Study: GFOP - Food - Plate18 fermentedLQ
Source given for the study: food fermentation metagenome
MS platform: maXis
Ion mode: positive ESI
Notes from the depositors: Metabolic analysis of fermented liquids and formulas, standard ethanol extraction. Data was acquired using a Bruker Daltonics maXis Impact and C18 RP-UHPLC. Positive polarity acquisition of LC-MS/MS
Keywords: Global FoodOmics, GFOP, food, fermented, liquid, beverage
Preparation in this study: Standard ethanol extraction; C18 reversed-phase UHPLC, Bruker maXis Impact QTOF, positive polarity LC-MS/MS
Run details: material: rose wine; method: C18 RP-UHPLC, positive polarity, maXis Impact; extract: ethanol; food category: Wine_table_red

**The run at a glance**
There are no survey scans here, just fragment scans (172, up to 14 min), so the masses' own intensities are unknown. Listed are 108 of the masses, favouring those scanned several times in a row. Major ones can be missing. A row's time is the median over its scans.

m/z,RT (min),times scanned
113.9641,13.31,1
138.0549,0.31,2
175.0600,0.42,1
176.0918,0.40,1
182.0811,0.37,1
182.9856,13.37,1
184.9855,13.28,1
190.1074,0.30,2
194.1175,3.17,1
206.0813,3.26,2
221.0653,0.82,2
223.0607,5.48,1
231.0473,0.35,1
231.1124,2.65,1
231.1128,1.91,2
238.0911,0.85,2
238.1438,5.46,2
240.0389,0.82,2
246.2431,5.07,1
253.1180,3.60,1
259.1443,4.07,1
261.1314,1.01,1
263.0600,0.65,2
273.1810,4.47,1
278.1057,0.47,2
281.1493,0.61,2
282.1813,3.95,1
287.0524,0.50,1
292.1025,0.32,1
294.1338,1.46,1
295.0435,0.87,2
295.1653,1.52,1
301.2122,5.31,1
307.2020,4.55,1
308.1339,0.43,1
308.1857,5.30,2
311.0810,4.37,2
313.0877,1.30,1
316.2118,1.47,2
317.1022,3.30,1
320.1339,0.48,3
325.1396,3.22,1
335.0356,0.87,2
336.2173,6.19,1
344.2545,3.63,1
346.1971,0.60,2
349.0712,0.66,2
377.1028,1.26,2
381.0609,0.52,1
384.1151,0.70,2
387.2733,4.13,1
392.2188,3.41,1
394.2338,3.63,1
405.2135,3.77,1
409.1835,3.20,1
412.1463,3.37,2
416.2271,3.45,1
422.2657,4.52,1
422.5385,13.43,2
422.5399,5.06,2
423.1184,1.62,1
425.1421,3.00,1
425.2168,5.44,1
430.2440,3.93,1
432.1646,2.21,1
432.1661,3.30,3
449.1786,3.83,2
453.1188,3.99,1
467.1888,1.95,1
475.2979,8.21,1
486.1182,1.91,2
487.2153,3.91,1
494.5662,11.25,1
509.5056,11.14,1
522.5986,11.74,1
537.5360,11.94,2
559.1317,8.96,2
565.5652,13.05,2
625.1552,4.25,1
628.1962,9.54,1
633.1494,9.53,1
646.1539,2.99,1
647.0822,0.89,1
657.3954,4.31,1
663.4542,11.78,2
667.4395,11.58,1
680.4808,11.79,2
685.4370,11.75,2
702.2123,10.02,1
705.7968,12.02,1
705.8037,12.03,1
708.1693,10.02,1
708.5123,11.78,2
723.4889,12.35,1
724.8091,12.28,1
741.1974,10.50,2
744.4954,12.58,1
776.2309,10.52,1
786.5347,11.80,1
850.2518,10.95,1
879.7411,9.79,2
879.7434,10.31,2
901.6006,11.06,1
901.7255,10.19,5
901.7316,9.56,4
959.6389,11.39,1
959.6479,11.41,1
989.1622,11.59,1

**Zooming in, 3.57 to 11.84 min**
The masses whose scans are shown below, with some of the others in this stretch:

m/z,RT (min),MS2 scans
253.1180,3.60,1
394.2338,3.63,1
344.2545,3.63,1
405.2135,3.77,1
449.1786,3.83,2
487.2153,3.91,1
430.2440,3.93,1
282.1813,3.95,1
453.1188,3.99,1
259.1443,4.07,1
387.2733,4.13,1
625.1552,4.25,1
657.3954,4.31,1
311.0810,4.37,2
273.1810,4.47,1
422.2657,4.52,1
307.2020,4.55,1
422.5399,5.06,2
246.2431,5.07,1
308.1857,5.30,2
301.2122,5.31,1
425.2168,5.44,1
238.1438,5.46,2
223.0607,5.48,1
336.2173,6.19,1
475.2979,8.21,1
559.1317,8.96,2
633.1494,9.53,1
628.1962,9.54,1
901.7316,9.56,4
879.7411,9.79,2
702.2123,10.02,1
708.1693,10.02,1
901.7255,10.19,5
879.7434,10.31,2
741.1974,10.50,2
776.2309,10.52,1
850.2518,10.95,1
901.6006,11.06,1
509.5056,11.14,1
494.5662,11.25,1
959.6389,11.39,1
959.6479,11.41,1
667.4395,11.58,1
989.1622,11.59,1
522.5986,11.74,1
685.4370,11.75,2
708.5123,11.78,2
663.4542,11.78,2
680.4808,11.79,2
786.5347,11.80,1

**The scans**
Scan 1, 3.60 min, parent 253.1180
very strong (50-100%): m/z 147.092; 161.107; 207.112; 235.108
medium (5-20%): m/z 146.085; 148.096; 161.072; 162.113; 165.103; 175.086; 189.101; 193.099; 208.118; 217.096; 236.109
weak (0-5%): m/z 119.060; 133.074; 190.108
Likely formula C12H16N2O4 ([M+H]+, ion C12H17N2O4+). Likely class: Diazines.
Structure candidates for C12H16N2O4 [M+H]+, most likely first: 3-ethyl-2,5-pyrazinedipropanoic acid, CCc1nc(CCC(=O)O)cnc1CCC(=O)O: 0.43; Cc1nc(CCC(=O)O)c(C)nc1CCC(=O)O: 0.11; O=C(O)CCCc1cnc(CCCC(=O)O)cn1 (in silico): 0.03; not listed: 0.43
Peak formulas, by exact mass: 147.092 C9H11N2+; 161.107 C10H13N2+ (loss of C2H4O4); 165.103 C9H13N2O+ (loss of C3H4O3); 175.086 C10H11N2O+ (loss of C2H6O3); 235.108 C12H15N2O3+ (loss of H2O)

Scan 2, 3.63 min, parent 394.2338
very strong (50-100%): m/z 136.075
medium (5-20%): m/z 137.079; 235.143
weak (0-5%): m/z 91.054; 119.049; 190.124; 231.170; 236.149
Likely formula C20H31N3O5 ([M+H]+, ion C20H32N3O5+).
Structure candidates for C20H31N3O5 [M+H]+, most likely first: Tyr-Val-Ile, CCC(C)C(NC(=O)C(NC(=O)C(N)Cc1ccc(O)cc1)C(C)C)C(=O)O: 0.08; Tyr-Val-Leu, CC(C)CC(NC(=O)C(NC(=O)C(N)Cc1ccc(O)cc1)C(C)C)C(=O)O: 0.07; not listed: 0.85
Peak formulas, by exact mass: 136.075 C8H10NO+

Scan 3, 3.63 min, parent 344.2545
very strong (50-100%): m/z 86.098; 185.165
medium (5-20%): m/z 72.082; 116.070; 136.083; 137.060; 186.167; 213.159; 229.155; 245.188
The ion is C17H34N3O4+. A better scan would help confirm this.

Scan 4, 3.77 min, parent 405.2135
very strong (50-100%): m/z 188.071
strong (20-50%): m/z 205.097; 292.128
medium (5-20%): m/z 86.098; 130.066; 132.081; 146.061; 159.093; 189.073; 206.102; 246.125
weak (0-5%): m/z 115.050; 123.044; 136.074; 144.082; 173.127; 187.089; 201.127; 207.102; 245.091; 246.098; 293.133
[M+H]+ of C20H28N4O5; a weak lead is CCC(C)C(N)C(=O)NC(CO)C(=O)NC(Cc1c[nH]c2ccccc12)C(=O)O or something close to it. Likely class: Polypeptides.
Structure candidates for C20H28N4O5 [M+H]+, most likely first: CCC(C)C(N)C(=O)NC(CO)C(=O)NC(Cc1c[nH]c2ccccc12)C(=O)O: 0.07; CC(C)CC(N)C(=O)NC(CO)C(=O)NC(Cc1c[nH]c2ccccc12)C(=O)O: 0.05; not listed: 0.88
Peak formulas, by exact mass: 86.098 C5H12N+; 130.066 C9H8N+; 132.081 C9H10N+; 144.082 C10H10N+; 146.061 C9H8NO+; 159.093 C10H11N2+; 188.071 C11H10NO2+; 205.097 C11H13N2O2+; 246.125 C13H16N3O2+

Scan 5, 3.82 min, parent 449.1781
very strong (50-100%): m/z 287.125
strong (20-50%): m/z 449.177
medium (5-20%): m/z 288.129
Appears at about the same time as scan 4, and together they fit one molecule, C20H28N4O5, as [M+H]+ there and [M+2Na-H]+ here. Without that clue: Likely formula C21H30O9 ([M+Na]+, ion C21H30NaO9+).

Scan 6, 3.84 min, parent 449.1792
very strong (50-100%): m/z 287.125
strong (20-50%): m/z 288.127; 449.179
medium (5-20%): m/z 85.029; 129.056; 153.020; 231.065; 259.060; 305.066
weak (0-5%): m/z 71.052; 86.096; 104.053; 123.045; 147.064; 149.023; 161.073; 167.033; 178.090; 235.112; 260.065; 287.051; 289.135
Elutes with scan 4, and together they fit one molecule, C20H28N4O5, as [M+H]+ there and [M+2Na-H]+ here. Going by this scan only: Likely formula C21H30O9 ([M+Na]+, ion C21H30NaO9+). A better scan would help confirm this.
Peak formulas, by exact mass: 85.029 C4H5O2+; 129.056 C6H9O3+; 231.065 C13H11O4+; 287.125 C15H20NaO4+; 449.179 precursor

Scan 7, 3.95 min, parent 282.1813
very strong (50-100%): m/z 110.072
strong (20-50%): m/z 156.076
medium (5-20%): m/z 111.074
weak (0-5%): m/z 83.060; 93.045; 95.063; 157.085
[M+H]+ of C14H23N3O3; probably 3-(1H-imidazol-5-yl)-2-(octanoylamino)propanoic acid, CCCCCCCC(=O)NC(Cc1cnc[nH]1)C(=O)O or a near isomer. Likely class: Carboxylic acids and derivatives.
Structure candidates for C14H23N3O3 [M+H]+, most likely first: 3-(1H-imidazol-5-yl)-2-(octanoylamino)propanoic acid, CCCCCCCC(=O)NC(Cc1cnc[nH]1)C(=O)O: 0.18; not listed: 0.82
Peak formulas, by exact mass: 110.072 C5H8N3+; 156.076 C6H10N3O2+

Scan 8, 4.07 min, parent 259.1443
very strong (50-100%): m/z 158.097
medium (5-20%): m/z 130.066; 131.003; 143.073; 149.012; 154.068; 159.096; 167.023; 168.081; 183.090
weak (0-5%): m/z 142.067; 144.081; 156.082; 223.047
Likely formula C15H18N2O2 ([M+H]+, ion C15H19N2O2+).
Structure candidates for C15H18N2O2 [M+H]+, most likely first: CCOC(=O)C1Cc2c([nH]c3ccccc23)C(C)N1: 0.41; CCOC(=O)C1NCc2[nH]c3ccccc3c2C1C: 0.10; CCOC(=O)C1Cc2c[nH]c3cccc(c23)C(C)N1 (in silico): 0.03; not listed: 0.46
Peak formulas, by exact mass: 130.066 C9H8N+; 143.073 C10H9N+•; 144.081 C10H10N+; 156.082 C11H10N+; 158.097 C11H12N+; 168.081 C12H10N+ (loss of C3H9NO2)

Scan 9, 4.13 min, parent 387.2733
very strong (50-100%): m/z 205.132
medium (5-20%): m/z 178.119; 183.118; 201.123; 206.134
Tentative composition C20H36N4NaO2+.
Peak formulas, by exact mass: 201.123 C10H16N3Na+•; 205.132 C10H18N2NaO+

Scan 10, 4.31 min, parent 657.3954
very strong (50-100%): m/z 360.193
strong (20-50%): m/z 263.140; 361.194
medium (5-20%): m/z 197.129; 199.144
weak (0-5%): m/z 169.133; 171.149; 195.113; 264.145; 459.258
[M+H]+ of C34H52N6O7; probably CC(C)C(N)C(=O)NC(C(=O)NC(C(=O)N1CCCC1C(=O)N1CCCC1C(=O)NC(Cc1ccccc1)C(=O)O)C(C)C)C(C)C or a near isomer. Likely class: Polypeptides.
Peak formulas, by exact mass: 197.129 C10H17N2O2+; 199.144 C10H19N2O2+; 263.140 C14H19N2O3+; 360.193 C19H26N3O4+; 459.258 C19H35N6O7+

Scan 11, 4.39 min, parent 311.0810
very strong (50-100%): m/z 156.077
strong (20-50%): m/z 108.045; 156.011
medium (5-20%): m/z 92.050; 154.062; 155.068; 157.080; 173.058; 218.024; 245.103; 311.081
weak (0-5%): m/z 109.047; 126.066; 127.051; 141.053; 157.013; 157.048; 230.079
Likely Sulfadimethoxine, COc1cc(NS(=O)(=O)c2ccc(N)cc2)nc(OC)n1 (C12H14N4O4S, [M+H]+). Likely class: Benzene and substituted derivatives.
Structure candidates for C12H14N4O4S [M+H]+, most likely first: Sulfadimethoxine, COc1cc(NS(=O)(=O)c2ccc(N)cc2)nc(OC)n1: 0.79; sulphamoprine, COc1cc(OC)nc(NS(=O)(=O)c2ccc(N)cc2)n1: 0.09; Sulfadoxine, COc1ncnc(NS(=O)(=O)c2ccc(N)cc2)c1OC: 0.05; not listed: 0.07
Peak formulas, by exact mass: 92.050 C6H6N+; 108.045 C6H6NO+; 154.062 C6H8N3O2+; 156.011 C6H6NO2S+; 156.077 C6H10N3O2+; 218.024 C6H8N3O4S+ (loss of C6H7N); 245.103 C12H13N4O2+ (loss of H2O2S); 311.081 precursor

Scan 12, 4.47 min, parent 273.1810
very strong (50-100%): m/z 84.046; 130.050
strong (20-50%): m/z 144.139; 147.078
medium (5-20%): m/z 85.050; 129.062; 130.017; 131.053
Neutral losses: C5H7NO3 to 144.139. Small ions: 144.139 C8H18NO+, 130.050 C5H8NO3+. No formula scored well. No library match.

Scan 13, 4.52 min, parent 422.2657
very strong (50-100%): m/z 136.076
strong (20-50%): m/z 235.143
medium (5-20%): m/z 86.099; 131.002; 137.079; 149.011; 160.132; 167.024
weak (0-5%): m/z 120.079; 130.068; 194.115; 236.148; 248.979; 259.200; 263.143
Likely formula C22H35N3O5 ([M+H]+, ion C22H36N3O5+). Likely class: Polypeptides.
Structure candidates for C22H35N3O5 [M+H]+, most likely first: CCOC(=O)C(CC(C)C)NC(=O)C(NC(=O)C(N)Cc1ccc(O)cc1)C(C)C (in silico): 0.12; not listed: 0.88
Peak formulas, by exact mass: 136.076 C8H10NO+; 263.143 C19H19O+

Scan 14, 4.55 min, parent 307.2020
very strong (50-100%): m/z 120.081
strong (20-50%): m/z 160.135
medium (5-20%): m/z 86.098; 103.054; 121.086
Likely formula C17H26N2O3 ([M+H]+, ion C17H27N2O3+). Likely class: Carboxylic acids and derivatives.
Structure candidates for C17H26N2O3 [M+H]+, most likely first: CCOC(=O)C(CC(C)C)NC(=O)C(N)Cc1ccccc1 (in silico): 0.20; not listed: 0.80
Peak formulas, by exact mass: 86.098 C5H12N+; 103.054 C8H7+; 120.081 C8H10N+

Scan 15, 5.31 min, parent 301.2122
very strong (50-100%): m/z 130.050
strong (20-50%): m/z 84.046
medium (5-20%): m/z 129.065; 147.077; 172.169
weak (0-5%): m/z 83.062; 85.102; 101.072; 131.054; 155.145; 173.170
Gln-C10:0, C15H28N2O4, [M+H]+, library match (level 2). SMILES C(CCCCC)CCCC(=O)NC(CCC(N)=O)C(=O)O.
Peak formulas, by exact mass: 85.102 C6H13+; 129.065 C5H9N2O2+; 130.050 C5H8NO3+; 147.077 C5H11N2O3+

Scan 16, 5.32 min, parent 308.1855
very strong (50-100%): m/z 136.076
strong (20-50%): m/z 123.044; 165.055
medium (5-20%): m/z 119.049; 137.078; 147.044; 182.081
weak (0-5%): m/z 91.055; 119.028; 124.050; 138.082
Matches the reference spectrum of Tyr-C8:0. Formula C17H25NO4, ion [M+H]+, structure C(=O)(CCCCCCC)NC(Cc1ccc(O)cc1)C(=O)O. Compound class: Organic acids and derivatives / Carboxylic acids and derivatives.
Peak formulas, by exact mass: 91.055 C7H7+ benzyl/tropylium; 119.049 C8H7O+; 123.044 C7H7O2+; 136.076 C8H10NO+ tyrosine immonium; 147.044 C9H7O2+; 165.055 C9H9O3+; 182.081 C9H12NO3+

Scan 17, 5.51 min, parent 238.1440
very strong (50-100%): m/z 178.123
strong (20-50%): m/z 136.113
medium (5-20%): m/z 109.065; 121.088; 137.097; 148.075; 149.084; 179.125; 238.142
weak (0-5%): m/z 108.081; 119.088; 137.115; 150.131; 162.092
Likely formula C13H19NO3 ([M+H]+, ion C13H20NO3+).
Peak formulas, by exact mass: 109.065 C7H9O+; 136.113 C9H14N+; 137.097 C9H13O+; 148.075 C9H10NO+ (loss of C4H10O2); 162.092 C10H12NO+ (loss of C3H8O2); 178.123 C11H16NO+ (loss of C2H4O2); 238.142 precursor

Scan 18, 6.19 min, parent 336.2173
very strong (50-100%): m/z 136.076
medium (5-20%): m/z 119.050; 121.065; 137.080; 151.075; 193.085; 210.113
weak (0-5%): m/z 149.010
Likely formula C19H29NO4 ([M+H]+, ion C19H30NO4+). Likely class: Carboxylic acids and derivatives.
Structure candidates for C19H29NO4 [M+H]+, most likely first: CCCCCCCC(=O)NC(Cc1ccc(O)cc1)C(=O)OCC (in silico): 0.19; C10:0 N-Acyl Tyrosine, CCCCCCCCCC(=O)NC(Cc1ccc(O)cc1)C(=O)O: 0.06; not listed: 0.75
Peak formulas, by exact mass: 119.050 C8H7O+; 121.065 C8H9O+; 136.076 C8H10NO+; 151.075 C9H11O2+; 193.085 C11H13O3+; 210.113 C11H16NO3+

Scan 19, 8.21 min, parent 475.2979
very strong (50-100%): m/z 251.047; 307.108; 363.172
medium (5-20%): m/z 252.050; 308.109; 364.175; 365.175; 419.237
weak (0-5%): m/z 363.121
Likely formula C28H43O4P ([M+H]+, ion C28H44O4P+). Likely class: Organic phosphoric acids and derivatives.
Peak formulas, by exact mass: 251.047 C12H12O4P+; 363.172 C20H28O4P+

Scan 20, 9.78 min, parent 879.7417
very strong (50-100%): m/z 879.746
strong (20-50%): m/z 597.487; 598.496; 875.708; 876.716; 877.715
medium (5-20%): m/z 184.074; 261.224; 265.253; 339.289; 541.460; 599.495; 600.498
Tentative composition C57H99O6+.

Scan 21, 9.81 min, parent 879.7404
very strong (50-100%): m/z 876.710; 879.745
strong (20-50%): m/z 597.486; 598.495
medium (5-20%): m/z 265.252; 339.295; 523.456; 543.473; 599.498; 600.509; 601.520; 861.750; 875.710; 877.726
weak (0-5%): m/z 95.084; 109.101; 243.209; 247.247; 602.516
Tentative composition C57H99O6+. A better scan would help confirm this.

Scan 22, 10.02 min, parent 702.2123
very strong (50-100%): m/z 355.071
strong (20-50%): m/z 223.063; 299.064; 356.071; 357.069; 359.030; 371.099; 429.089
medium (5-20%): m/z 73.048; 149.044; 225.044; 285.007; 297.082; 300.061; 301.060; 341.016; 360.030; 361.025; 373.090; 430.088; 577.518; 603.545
Reads as siloxane background ion.

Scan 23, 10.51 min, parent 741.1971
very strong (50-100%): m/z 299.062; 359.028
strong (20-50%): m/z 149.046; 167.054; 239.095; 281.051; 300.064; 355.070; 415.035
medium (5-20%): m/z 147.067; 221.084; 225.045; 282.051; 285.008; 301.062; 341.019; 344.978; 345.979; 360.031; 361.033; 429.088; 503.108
Small ions: 149.046 C6H5N4O+, 147.067 C7H7N4+. No formula scored well. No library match.

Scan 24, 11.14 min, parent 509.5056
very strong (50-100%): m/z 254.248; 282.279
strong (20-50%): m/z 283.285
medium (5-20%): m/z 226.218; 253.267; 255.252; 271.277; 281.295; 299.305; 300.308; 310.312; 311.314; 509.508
[M+H]+ of C32H64N2O2; a weak lead is N-[2-(tetradecanoylamino)ethyl]hexadecanamide, CCCCCCCCCCCCCCCC(=O)NCCNC(=O)CCCCCCCCCCCCC or something close to it. Likely class: Fatty Acyls.
Peak formulas, by exact mass: 254.248 C16H32NO+; 281.295 C18H37N2+; 282.279 C18H36NO+; 509.508 precursor

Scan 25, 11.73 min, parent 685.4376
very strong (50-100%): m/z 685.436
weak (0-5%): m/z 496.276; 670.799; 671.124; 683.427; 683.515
Tentative composition C42H63NaO4P+. Another ion of the same compound would help confirm this.

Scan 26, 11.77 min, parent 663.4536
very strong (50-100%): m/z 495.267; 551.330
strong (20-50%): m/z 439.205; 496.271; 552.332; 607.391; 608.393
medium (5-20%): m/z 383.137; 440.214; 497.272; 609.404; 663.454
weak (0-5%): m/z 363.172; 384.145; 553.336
Tris(2,4-di-tert-butylphenyl)phosphate, C42H63O4P, [M+H]+, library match (level 2). SMILES CC(C)(C)c1ccc(OP(=O)(Oc2ccc(C(C)(C)C)cc2C(C)(C)C)Oc2ccc(C(C)(C)C)cc2C(C)(C)C)c(C(C)(C)C)c1. Class: Organic acids and derivatives > Organic phosphoric acids and derivatives.
Peak formulas, by exact mass: 439.205 C26H32O4P+; 495.267 C30H40O4P+; 551.330 C34H48O4P+; 607.391 C38H56O4P+ (loss of C4H8); 663.454 precursor

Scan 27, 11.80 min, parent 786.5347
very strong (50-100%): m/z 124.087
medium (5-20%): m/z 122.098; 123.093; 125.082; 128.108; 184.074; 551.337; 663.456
Small ions: 125.082 C5H9N4+, 124.087 C6H10N3+. No formula scored well. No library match.

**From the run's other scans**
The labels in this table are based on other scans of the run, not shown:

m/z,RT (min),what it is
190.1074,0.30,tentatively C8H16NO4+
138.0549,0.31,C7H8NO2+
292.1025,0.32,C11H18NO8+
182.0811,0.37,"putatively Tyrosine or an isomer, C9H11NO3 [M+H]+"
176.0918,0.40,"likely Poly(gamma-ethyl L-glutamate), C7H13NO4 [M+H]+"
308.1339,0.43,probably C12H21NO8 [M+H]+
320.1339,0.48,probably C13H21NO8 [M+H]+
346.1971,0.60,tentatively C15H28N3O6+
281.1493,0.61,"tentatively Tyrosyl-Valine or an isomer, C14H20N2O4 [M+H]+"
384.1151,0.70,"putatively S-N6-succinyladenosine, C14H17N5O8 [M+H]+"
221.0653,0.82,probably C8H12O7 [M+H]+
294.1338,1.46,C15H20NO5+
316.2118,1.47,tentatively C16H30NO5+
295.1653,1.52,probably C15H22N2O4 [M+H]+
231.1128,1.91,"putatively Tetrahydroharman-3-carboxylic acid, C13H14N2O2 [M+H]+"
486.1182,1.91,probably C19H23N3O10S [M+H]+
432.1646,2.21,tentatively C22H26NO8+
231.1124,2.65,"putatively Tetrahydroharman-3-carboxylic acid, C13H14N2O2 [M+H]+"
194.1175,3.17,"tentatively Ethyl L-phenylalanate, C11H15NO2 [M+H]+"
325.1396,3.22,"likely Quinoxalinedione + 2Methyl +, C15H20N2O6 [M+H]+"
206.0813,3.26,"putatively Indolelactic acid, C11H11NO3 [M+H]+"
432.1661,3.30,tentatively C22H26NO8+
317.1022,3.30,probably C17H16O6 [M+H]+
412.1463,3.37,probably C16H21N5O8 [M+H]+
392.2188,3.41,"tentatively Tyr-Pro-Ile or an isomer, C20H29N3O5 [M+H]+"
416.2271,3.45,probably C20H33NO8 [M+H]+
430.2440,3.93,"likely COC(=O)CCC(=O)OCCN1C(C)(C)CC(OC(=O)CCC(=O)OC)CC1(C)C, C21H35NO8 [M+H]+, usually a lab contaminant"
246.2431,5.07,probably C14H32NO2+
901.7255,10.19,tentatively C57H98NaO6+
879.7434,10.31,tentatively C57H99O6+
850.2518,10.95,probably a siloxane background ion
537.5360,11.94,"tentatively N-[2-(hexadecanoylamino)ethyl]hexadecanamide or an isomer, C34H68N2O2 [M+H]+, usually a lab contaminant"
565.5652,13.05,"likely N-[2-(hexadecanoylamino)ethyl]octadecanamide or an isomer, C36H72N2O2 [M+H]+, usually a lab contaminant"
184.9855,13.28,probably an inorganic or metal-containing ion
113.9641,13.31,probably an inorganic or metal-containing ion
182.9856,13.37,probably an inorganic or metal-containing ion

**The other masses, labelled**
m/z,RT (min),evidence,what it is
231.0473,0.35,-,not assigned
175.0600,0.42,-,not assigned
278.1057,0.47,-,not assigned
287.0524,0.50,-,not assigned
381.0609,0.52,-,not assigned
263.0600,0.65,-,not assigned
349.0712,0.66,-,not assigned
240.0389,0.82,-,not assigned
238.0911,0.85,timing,probably [M+NH4]+ of the molecule that gives 221.0653 (C8H12O7)
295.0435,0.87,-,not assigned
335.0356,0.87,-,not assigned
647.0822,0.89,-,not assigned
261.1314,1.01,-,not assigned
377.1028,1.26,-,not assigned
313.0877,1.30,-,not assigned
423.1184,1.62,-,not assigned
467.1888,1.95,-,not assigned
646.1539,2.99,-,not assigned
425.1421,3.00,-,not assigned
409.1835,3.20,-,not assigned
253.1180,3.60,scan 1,probably C12H16N2O4 [M+H]+
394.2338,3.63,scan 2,probably C20H31N3O5 [M+H]+
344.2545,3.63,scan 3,probably C17H34N3O4+
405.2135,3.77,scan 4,"tentatively CCC(C)C(N)C(=O)NC(CO)C(=O)NC(Cc1c[nH]c2ccccc12)C(=O)O or an isomer, C20H28N4O5 [M+H]+"
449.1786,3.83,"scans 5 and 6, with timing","probably C21H30O9 [M+Na]+, though it may just be [M+2Na-H]+ of the molecule that gives 405.2135 (C20H28N4O5)"
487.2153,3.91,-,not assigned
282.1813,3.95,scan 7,"likely 3-(1H-imidazol-5-yl)-2-(octanoylamino)propanoic acid or an isomer, C14H23N3O3 [M+H]+"
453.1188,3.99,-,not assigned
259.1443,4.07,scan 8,probably C15H18N2O2 [M+H]+
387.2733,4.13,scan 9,tentatively C20H36N4NaO2+
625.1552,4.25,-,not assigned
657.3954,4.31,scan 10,"likely CC(C)C(N)C(=O)NC(C(=O)NC(C(=O)N1CCCC1C(=O)N1CCCC1C(=O)NC(Cc1ccccc1)C(=O)O)C(C)C)C(C)C or an isomer, C34H52N6O7 [M+H]+"
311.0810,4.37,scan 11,"likely Sulfadimethoxine, C12H14N4O4S [M+H]+, often an added standard"
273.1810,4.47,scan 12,not assigned
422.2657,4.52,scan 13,probably C22H35N3O5 [M+H]+
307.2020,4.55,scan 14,probably C17H26N2O3 [M+H]+
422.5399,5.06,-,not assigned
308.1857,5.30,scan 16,"putatively Tyr-C8:0, C17H25NO4 [M+H]+"
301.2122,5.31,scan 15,"putatively Gln-C10:0, C15H28N2O4 [M+H]+"
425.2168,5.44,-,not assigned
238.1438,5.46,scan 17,probably C13H19NO3 [M+H]+
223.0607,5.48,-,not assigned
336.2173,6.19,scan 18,probably C19H29NO4 [M+H]+
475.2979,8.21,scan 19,probably C28H43O4P [M+H]+
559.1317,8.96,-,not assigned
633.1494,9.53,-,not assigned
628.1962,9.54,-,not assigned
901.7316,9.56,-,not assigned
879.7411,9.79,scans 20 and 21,tentatively C57H99O6+
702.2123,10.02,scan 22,probably a siloxane background ion
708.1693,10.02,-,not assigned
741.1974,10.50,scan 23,not assigned
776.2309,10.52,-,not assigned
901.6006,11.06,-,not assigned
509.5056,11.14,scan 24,"tentatively N-[2-(tetradecanoylamino)ethyl]hexadecanamide or an isomer, C32H64N2O2 [M+H]+, usually a lab contaminant"
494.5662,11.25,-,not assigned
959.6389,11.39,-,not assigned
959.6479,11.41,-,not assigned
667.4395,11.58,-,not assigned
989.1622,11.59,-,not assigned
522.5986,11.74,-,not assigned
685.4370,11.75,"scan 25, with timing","probably [M+Na]+ of the molecule that gives 663.4542 (putatively Tris(2,4-di-tert-butylphenyl)phosphate), usually a lab contaminant"
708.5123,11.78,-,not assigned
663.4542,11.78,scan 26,"putatively Tris(2,4-di-tert-butylphenyl)phosphate, C42H63O4P [M+H]+, usually a lab contaminant"
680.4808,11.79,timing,"probably [M+NH4]+ of the molecule that gives 663.4542 (putatively Tris(2,4-di-tert-butylphenyl)phosphate), usually a lab contaminant"
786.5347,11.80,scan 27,not assigned
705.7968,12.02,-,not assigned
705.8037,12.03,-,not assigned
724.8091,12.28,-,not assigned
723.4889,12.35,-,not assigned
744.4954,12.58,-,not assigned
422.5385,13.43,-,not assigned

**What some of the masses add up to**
- At 0.82 min, 2 masses probably come from one molecule, C8H12O7: 221.0653 [M+H]+ and 238.0911 [M+NH4]+.
- At 11.78 min, 3 masses probably come from one molecule, putatively Tris(2,4-di-tert-butylphenyl)phosphate (C42H63O4P), usually a lab contaminant: 663.4542 [M+H]+, 685.4370 [M+Na]+ and 680.4808 [M+NH4]+.